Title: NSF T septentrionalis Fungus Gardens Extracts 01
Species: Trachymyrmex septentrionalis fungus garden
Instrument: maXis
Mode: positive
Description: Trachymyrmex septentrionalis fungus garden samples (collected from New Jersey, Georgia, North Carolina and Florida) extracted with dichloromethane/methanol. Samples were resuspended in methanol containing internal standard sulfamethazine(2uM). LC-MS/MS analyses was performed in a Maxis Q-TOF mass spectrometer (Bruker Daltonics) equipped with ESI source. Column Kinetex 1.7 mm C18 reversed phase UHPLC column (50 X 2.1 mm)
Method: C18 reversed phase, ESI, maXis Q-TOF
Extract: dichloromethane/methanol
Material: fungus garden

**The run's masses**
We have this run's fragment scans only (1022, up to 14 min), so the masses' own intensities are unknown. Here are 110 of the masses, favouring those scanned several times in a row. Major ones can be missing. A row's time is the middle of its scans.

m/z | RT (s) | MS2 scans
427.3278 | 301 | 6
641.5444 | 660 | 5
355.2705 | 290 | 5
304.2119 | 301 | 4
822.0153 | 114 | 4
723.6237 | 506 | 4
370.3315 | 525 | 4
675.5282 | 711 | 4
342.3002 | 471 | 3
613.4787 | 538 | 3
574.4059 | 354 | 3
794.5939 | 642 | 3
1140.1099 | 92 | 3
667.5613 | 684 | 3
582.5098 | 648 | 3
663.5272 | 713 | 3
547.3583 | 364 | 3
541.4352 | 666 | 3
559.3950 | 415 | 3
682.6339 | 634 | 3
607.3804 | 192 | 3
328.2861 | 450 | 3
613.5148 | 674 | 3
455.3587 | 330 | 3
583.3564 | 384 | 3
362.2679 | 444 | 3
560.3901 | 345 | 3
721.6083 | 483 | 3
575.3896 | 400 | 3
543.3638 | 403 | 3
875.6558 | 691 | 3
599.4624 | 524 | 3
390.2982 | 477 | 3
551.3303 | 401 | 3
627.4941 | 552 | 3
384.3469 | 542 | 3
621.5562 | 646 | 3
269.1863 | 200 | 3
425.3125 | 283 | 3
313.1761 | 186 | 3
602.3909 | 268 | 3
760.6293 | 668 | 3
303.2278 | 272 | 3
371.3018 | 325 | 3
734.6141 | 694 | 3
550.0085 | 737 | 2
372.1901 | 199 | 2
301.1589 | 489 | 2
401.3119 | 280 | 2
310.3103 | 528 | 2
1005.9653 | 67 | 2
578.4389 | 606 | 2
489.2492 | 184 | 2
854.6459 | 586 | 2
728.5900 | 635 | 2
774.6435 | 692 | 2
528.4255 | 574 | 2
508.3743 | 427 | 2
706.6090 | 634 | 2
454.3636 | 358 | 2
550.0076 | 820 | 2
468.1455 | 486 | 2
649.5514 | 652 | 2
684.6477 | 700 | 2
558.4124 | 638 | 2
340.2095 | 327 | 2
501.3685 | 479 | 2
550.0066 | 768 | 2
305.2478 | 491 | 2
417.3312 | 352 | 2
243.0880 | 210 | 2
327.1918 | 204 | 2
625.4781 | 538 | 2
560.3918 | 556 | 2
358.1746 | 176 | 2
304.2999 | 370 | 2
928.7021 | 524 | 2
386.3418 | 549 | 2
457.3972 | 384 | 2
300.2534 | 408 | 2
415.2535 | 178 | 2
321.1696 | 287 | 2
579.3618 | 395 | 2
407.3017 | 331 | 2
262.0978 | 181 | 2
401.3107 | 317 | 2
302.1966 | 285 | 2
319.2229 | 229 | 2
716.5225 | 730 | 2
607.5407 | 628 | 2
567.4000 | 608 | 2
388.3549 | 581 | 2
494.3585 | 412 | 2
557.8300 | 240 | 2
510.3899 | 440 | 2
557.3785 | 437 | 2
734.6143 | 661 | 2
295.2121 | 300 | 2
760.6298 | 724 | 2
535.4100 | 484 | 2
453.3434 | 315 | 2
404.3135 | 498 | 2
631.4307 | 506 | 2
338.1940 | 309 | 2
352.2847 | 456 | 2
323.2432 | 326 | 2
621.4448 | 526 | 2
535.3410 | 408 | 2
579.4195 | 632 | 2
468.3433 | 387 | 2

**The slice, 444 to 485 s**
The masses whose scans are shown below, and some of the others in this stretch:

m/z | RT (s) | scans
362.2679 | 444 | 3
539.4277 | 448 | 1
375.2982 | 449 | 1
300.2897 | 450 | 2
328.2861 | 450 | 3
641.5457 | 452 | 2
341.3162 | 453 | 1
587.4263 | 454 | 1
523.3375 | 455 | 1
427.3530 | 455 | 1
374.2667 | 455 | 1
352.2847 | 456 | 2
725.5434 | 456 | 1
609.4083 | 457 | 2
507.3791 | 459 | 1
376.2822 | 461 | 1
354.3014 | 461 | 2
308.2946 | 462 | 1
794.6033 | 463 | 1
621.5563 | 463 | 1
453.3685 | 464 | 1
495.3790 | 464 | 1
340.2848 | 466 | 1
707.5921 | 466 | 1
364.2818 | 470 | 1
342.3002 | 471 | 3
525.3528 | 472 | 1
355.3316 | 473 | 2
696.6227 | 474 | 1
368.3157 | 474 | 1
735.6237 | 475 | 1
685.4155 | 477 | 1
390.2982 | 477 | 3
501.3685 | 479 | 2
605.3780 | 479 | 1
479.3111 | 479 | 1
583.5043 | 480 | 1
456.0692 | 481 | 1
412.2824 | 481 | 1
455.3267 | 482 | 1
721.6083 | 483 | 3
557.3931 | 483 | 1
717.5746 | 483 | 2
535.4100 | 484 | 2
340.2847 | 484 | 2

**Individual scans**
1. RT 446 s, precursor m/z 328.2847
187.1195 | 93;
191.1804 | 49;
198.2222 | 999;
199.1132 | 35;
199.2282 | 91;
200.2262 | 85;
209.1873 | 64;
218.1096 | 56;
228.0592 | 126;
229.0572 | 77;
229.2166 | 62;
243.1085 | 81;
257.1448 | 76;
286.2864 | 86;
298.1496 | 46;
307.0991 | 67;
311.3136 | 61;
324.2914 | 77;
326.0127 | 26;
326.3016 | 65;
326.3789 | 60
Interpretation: The ion is C19H38NO3+.
Peak assignments: 229.2166 C14H29O2+ (loss of C5H9NO); 198.2222 C13H28N+

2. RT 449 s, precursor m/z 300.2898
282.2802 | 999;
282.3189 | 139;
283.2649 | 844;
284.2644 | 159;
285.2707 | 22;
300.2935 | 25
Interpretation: The ion is C18H38NO2+. A better scan would help confirm this.

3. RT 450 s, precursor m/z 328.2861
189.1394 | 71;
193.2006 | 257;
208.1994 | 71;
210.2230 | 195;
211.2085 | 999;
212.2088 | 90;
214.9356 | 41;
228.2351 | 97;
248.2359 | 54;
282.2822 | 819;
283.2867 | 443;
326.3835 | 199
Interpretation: Tentative composition C19H38NO3+. A better scan would help confirm this.

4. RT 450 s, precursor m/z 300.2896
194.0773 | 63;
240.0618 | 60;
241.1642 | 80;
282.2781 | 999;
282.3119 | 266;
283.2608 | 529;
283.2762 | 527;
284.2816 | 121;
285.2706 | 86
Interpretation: The ion is C18H38NO2+.

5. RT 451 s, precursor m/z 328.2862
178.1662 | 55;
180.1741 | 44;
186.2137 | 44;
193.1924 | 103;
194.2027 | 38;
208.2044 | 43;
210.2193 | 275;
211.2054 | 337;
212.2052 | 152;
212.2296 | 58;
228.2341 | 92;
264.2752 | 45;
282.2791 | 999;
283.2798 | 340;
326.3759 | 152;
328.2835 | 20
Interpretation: Tentative composition C19H38NO3+. A better scan would help confirm this.
Possible structures for C19H34O3 [M+NH4]+ (probability): S-Methoprene, COC(C)(C)CCCC(C)CC=CC(C)=CC(=O)OC(C)C: 0.11; none of these: 0.89
Peak assignments: 328.2835 C19H38NO3+ (precursor); 282.2791 C18H36NO+ (loss of CH2O2); 211.2054 C14H27O+; 180.1741 C12H22N+

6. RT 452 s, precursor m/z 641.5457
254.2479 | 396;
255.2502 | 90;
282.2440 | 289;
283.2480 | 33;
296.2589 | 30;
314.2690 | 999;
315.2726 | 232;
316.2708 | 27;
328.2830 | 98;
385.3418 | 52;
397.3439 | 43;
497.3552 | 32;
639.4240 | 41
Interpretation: Ion C37H73N2O6+, likely [M+H]+ of C37H72N2O6; structure open. Class: Carboxylic acids and derivatives. A better scan would help confirm this.
Peak assignments: 397.3439 C23H45N2O3+; 385.3418 C22H45N2O3+; 328.2830 C19H38NO3+; 314.2690 C18H36NO3+; 254.2479 C16H32NO+

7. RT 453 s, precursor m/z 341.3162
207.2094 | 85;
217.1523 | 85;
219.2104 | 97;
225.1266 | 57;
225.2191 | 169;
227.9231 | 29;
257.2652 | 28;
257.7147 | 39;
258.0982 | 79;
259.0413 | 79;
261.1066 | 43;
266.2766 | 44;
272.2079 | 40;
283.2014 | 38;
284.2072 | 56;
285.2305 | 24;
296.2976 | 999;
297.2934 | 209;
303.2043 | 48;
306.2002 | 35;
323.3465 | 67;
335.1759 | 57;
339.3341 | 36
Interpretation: The ion is C20H41N2O2+. This ion alone may not settle the call.

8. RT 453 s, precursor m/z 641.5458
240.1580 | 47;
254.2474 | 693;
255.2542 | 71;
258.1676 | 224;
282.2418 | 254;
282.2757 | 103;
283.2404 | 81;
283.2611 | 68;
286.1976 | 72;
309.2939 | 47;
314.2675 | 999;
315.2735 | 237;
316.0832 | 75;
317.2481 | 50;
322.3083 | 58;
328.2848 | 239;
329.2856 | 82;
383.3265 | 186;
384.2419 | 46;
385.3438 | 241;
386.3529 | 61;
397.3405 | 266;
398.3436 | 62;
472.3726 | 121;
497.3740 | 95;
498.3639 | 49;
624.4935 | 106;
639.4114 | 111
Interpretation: Ion C37H73N2O6+, likely [M+H]+ of C37H72N2O6; structure open. Class: Carboxylic acids and derivatives. A better scan would help confirm this.
Peak assignments: 397.3405 C23H45N2O3+; 385.3438 C22H45N2O3+; 383.3265 C22H43N2O3+; 328.2848 C19H38NO3+; 317.2481 C21H33O2+; 314.2675 C18H36NO3+; 282.2418 C17H32NO2+; 254.2474 C16H32NO+; 240.1580 C13H22NO3+

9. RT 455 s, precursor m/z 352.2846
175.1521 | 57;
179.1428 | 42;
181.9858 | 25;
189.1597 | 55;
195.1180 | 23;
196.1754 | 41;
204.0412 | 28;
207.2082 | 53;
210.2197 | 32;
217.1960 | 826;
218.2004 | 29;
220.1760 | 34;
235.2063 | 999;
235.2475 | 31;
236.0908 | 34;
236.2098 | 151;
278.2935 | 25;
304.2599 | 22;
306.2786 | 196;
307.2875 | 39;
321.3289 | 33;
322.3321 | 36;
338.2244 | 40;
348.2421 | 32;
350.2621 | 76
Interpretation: Ion C21H38NO3+, likely [M+H]+ of C21H37NO3; structure open.
Possible structures for C21H37NO3 [M+H]+ (probability): CCCCNC(=O)OCC12COC(CCCC)C(C(C)=CC1C)C2C: 0.20; none of these: 0.80
Peak assignments: 306.2786 C20H36NO+ (loss of CH2O2); 235.2063 C16H27O+; 179.1428 C12H19O+

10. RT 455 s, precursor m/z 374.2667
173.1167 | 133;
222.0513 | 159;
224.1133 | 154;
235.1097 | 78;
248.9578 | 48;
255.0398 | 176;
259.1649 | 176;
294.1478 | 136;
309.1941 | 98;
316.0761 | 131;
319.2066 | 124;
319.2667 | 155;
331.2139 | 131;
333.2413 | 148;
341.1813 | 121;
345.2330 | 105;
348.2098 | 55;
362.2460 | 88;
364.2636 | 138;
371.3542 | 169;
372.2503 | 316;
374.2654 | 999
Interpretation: Appears at about the same time as scan 9, and the two masses fit one molecule, C21H37NO3, as [M+H]+ there and [M+Na]+ here. So this ion is probably C21H37NNaO3+.

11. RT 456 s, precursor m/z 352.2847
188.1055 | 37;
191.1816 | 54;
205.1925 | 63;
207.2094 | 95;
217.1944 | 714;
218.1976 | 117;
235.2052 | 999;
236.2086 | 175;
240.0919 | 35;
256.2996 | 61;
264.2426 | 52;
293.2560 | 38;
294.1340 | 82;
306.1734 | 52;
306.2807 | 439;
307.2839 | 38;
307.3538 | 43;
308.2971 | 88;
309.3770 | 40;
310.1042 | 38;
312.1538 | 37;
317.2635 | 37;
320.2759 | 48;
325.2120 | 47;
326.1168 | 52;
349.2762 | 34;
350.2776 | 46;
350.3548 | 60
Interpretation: The ion is C21H38NO3+.
Peak assignments: 235.2052 C16H27O+; 217.1944 C16H25+

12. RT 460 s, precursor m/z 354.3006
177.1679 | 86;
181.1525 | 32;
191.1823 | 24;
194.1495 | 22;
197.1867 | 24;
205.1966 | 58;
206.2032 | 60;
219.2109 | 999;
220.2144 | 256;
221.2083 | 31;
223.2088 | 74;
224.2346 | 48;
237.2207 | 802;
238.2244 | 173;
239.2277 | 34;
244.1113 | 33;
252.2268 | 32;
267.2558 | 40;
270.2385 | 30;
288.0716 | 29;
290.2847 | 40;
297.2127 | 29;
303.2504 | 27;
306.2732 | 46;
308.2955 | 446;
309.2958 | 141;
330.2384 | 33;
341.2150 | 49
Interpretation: Tentative composition C21H40NO3+.
Peak assignments: 308.2955 C20H38NO+ (loss of CH2O2); 237.2207 C16H29O+; 219.2109 C16H27+

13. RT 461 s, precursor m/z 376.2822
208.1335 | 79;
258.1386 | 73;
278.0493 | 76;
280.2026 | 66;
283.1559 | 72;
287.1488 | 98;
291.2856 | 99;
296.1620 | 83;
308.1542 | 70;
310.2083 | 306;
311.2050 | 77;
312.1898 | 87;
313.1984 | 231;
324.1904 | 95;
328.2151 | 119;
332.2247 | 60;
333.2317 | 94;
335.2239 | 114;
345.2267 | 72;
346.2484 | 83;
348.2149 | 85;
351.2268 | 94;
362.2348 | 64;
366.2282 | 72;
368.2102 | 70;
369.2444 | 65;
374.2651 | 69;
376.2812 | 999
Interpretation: Tentative composition C21H39NNaO3+. This ion alone may not settle the call.

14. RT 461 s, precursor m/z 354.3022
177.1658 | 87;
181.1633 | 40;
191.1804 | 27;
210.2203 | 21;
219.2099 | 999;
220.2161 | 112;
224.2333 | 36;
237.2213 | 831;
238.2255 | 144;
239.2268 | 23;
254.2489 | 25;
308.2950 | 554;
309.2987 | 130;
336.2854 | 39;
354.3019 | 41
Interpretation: Tentative composition C21H40NO3+.
Peak assignments: 354.3019 C21H40NO3+ (precursor); 308.2950 C20H38NO+ (loss of CH2O2); 237.2213 C16H29O+; 219.2099 C16H27+

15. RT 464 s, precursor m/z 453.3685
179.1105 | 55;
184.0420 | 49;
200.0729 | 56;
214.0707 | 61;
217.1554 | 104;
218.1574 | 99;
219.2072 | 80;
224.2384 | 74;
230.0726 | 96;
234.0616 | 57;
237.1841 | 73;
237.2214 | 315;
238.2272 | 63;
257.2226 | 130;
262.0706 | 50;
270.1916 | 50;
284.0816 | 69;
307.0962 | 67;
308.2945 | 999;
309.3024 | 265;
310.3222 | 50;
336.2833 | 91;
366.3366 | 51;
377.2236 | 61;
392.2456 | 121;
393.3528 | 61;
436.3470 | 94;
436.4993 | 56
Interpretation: The ion is C26H49N2O4+.
Peak assignments: 366.3366 C23H44NO2+ (loss of C3H5NO2); 308.2945 C20H38NO+; 257.2226 C14H29N2O2+; 237.2214 C16H29O+; 237.1841 C15H25O2+; 219.2072 C11H27N2O2+; 217.1554 C10H21N2O3+

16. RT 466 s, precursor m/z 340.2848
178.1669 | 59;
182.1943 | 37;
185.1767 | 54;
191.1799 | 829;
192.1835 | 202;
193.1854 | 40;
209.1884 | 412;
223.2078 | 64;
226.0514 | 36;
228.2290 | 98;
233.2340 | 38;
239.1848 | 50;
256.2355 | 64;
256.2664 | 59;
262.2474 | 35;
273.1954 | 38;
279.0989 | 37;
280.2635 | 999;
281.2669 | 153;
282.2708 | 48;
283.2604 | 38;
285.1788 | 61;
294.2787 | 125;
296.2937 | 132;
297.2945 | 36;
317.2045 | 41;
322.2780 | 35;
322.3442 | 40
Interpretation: The ion is C20H38NO3+.
Peak assignments: 296.2937 C19H38NO+ (loss of CO2); 294.2787 C19H36NO+ (loss of CH2O2); 280.2635 C18H34NO+ (loss of C2H4O2); 191.1799 C14H23+

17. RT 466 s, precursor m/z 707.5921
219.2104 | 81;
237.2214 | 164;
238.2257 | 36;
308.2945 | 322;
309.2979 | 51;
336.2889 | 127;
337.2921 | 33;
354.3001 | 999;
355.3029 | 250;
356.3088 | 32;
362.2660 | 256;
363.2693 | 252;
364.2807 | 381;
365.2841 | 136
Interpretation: The ion is C42H79N2O6+. Class: Carboxylic acids and derivatives.
Peak assignments: 363.2693 C26H35O+; 354.3001 C21H40NO3+; 336.2889 C21H38NO2+; 308.2945 C20H38NO+; 237.2214 C16H29O+; 219.2104 C16H27+

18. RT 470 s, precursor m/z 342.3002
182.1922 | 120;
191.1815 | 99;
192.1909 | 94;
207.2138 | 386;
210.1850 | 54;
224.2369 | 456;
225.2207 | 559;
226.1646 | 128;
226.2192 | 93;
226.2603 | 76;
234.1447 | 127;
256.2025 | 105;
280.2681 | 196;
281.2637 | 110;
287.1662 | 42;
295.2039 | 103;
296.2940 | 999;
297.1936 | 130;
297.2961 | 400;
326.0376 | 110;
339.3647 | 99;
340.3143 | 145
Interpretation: The ion is C20H40NO3+.
Peak assignments: 296.2940 C19H38NO+ (loss of CH2O2); 225.2207 C15H29O+; 224.2369 C15H30N+; 210.1850 C13H24NO+

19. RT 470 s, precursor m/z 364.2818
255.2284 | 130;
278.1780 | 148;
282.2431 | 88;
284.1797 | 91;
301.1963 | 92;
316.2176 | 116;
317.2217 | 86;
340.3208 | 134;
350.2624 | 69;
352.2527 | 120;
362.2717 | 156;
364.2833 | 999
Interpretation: The ion is C20H39NNaO3+. This ion alone may not settle the call.

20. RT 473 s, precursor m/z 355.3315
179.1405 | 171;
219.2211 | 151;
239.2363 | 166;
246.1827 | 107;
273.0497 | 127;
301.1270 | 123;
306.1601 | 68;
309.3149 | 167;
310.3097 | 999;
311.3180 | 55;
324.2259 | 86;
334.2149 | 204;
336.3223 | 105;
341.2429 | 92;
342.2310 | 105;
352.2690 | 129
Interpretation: Tentative composition C21H43N2O2+.

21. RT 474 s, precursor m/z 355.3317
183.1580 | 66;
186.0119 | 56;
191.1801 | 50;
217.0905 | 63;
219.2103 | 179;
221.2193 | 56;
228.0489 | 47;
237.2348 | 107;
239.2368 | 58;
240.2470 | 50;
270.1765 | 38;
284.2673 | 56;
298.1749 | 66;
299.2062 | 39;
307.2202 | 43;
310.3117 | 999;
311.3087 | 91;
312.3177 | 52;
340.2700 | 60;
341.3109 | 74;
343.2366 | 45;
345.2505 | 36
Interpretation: Tentative composition C21H43N2O2+.
Peak assignments: 310.3117 C20H40NO+ (loss of CH3NO); 239.2368 C16H31O+; 191.1801 C14H23+

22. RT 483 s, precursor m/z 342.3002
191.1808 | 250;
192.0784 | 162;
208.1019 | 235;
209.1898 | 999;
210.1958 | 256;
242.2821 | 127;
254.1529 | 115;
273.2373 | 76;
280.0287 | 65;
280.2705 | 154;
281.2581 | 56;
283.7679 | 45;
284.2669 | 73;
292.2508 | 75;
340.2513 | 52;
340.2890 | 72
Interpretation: Tentative composition C20H40NO3+.

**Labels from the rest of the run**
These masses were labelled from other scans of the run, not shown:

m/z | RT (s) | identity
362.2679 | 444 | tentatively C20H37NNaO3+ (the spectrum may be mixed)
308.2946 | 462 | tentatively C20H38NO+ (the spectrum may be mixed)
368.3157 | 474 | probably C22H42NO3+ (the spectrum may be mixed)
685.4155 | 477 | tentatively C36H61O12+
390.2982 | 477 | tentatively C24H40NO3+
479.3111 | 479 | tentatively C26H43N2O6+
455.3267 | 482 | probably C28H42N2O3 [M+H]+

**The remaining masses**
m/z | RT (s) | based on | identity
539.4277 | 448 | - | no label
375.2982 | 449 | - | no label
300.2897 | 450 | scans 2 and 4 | probably C18H38NO2+
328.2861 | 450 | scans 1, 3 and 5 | C19H38NO3+
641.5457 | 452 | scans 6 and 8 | probably C37H72N2O6 [M+H]+
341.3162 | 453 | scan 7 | probably C20H41N2O2+
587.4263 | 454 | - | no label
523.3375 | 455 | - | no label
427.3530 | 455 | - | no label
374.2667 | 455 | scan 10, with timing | probably [M+Na]+ of the molecule that gives 352.2847 (C21H37NO3)
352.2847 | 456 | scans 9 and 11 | probably C21H37NO3 [M+H]+
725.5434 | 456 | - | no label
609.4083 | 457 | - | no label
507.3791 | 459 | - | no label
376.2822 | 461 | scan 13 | tentatively C21H39NNaO3+
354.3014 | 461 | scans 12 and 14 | tentatively C21H40NO3+
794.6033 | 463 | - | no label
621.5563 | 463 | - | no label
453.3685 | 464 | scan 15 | C26H49N2O4+
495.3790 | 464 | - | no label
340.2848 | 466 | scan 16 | C20H38NO3+
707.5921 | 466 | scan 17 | C42H79N2O6+
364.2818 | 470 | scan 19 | probably C20H39NNaO3+
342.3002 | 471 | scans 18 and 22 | C20H40NO3+
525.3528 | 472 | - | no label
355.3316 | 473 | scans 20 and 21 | tentatively C21H43N2O2+
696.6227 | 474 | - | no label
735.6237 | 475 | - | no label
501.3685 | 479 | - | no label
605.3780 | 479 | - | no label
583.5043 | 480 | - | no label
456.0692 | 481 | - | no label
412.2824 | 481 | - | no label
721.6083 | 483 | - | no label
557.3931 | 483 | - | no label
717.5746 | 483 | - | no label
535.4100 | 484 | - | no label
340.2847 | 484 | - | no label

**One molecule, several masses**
- At 456 s, 2 masses probably come from one molecule, C21H37NO3: 352.2847 [M+H]+ and 374.2667 [M+Na]+.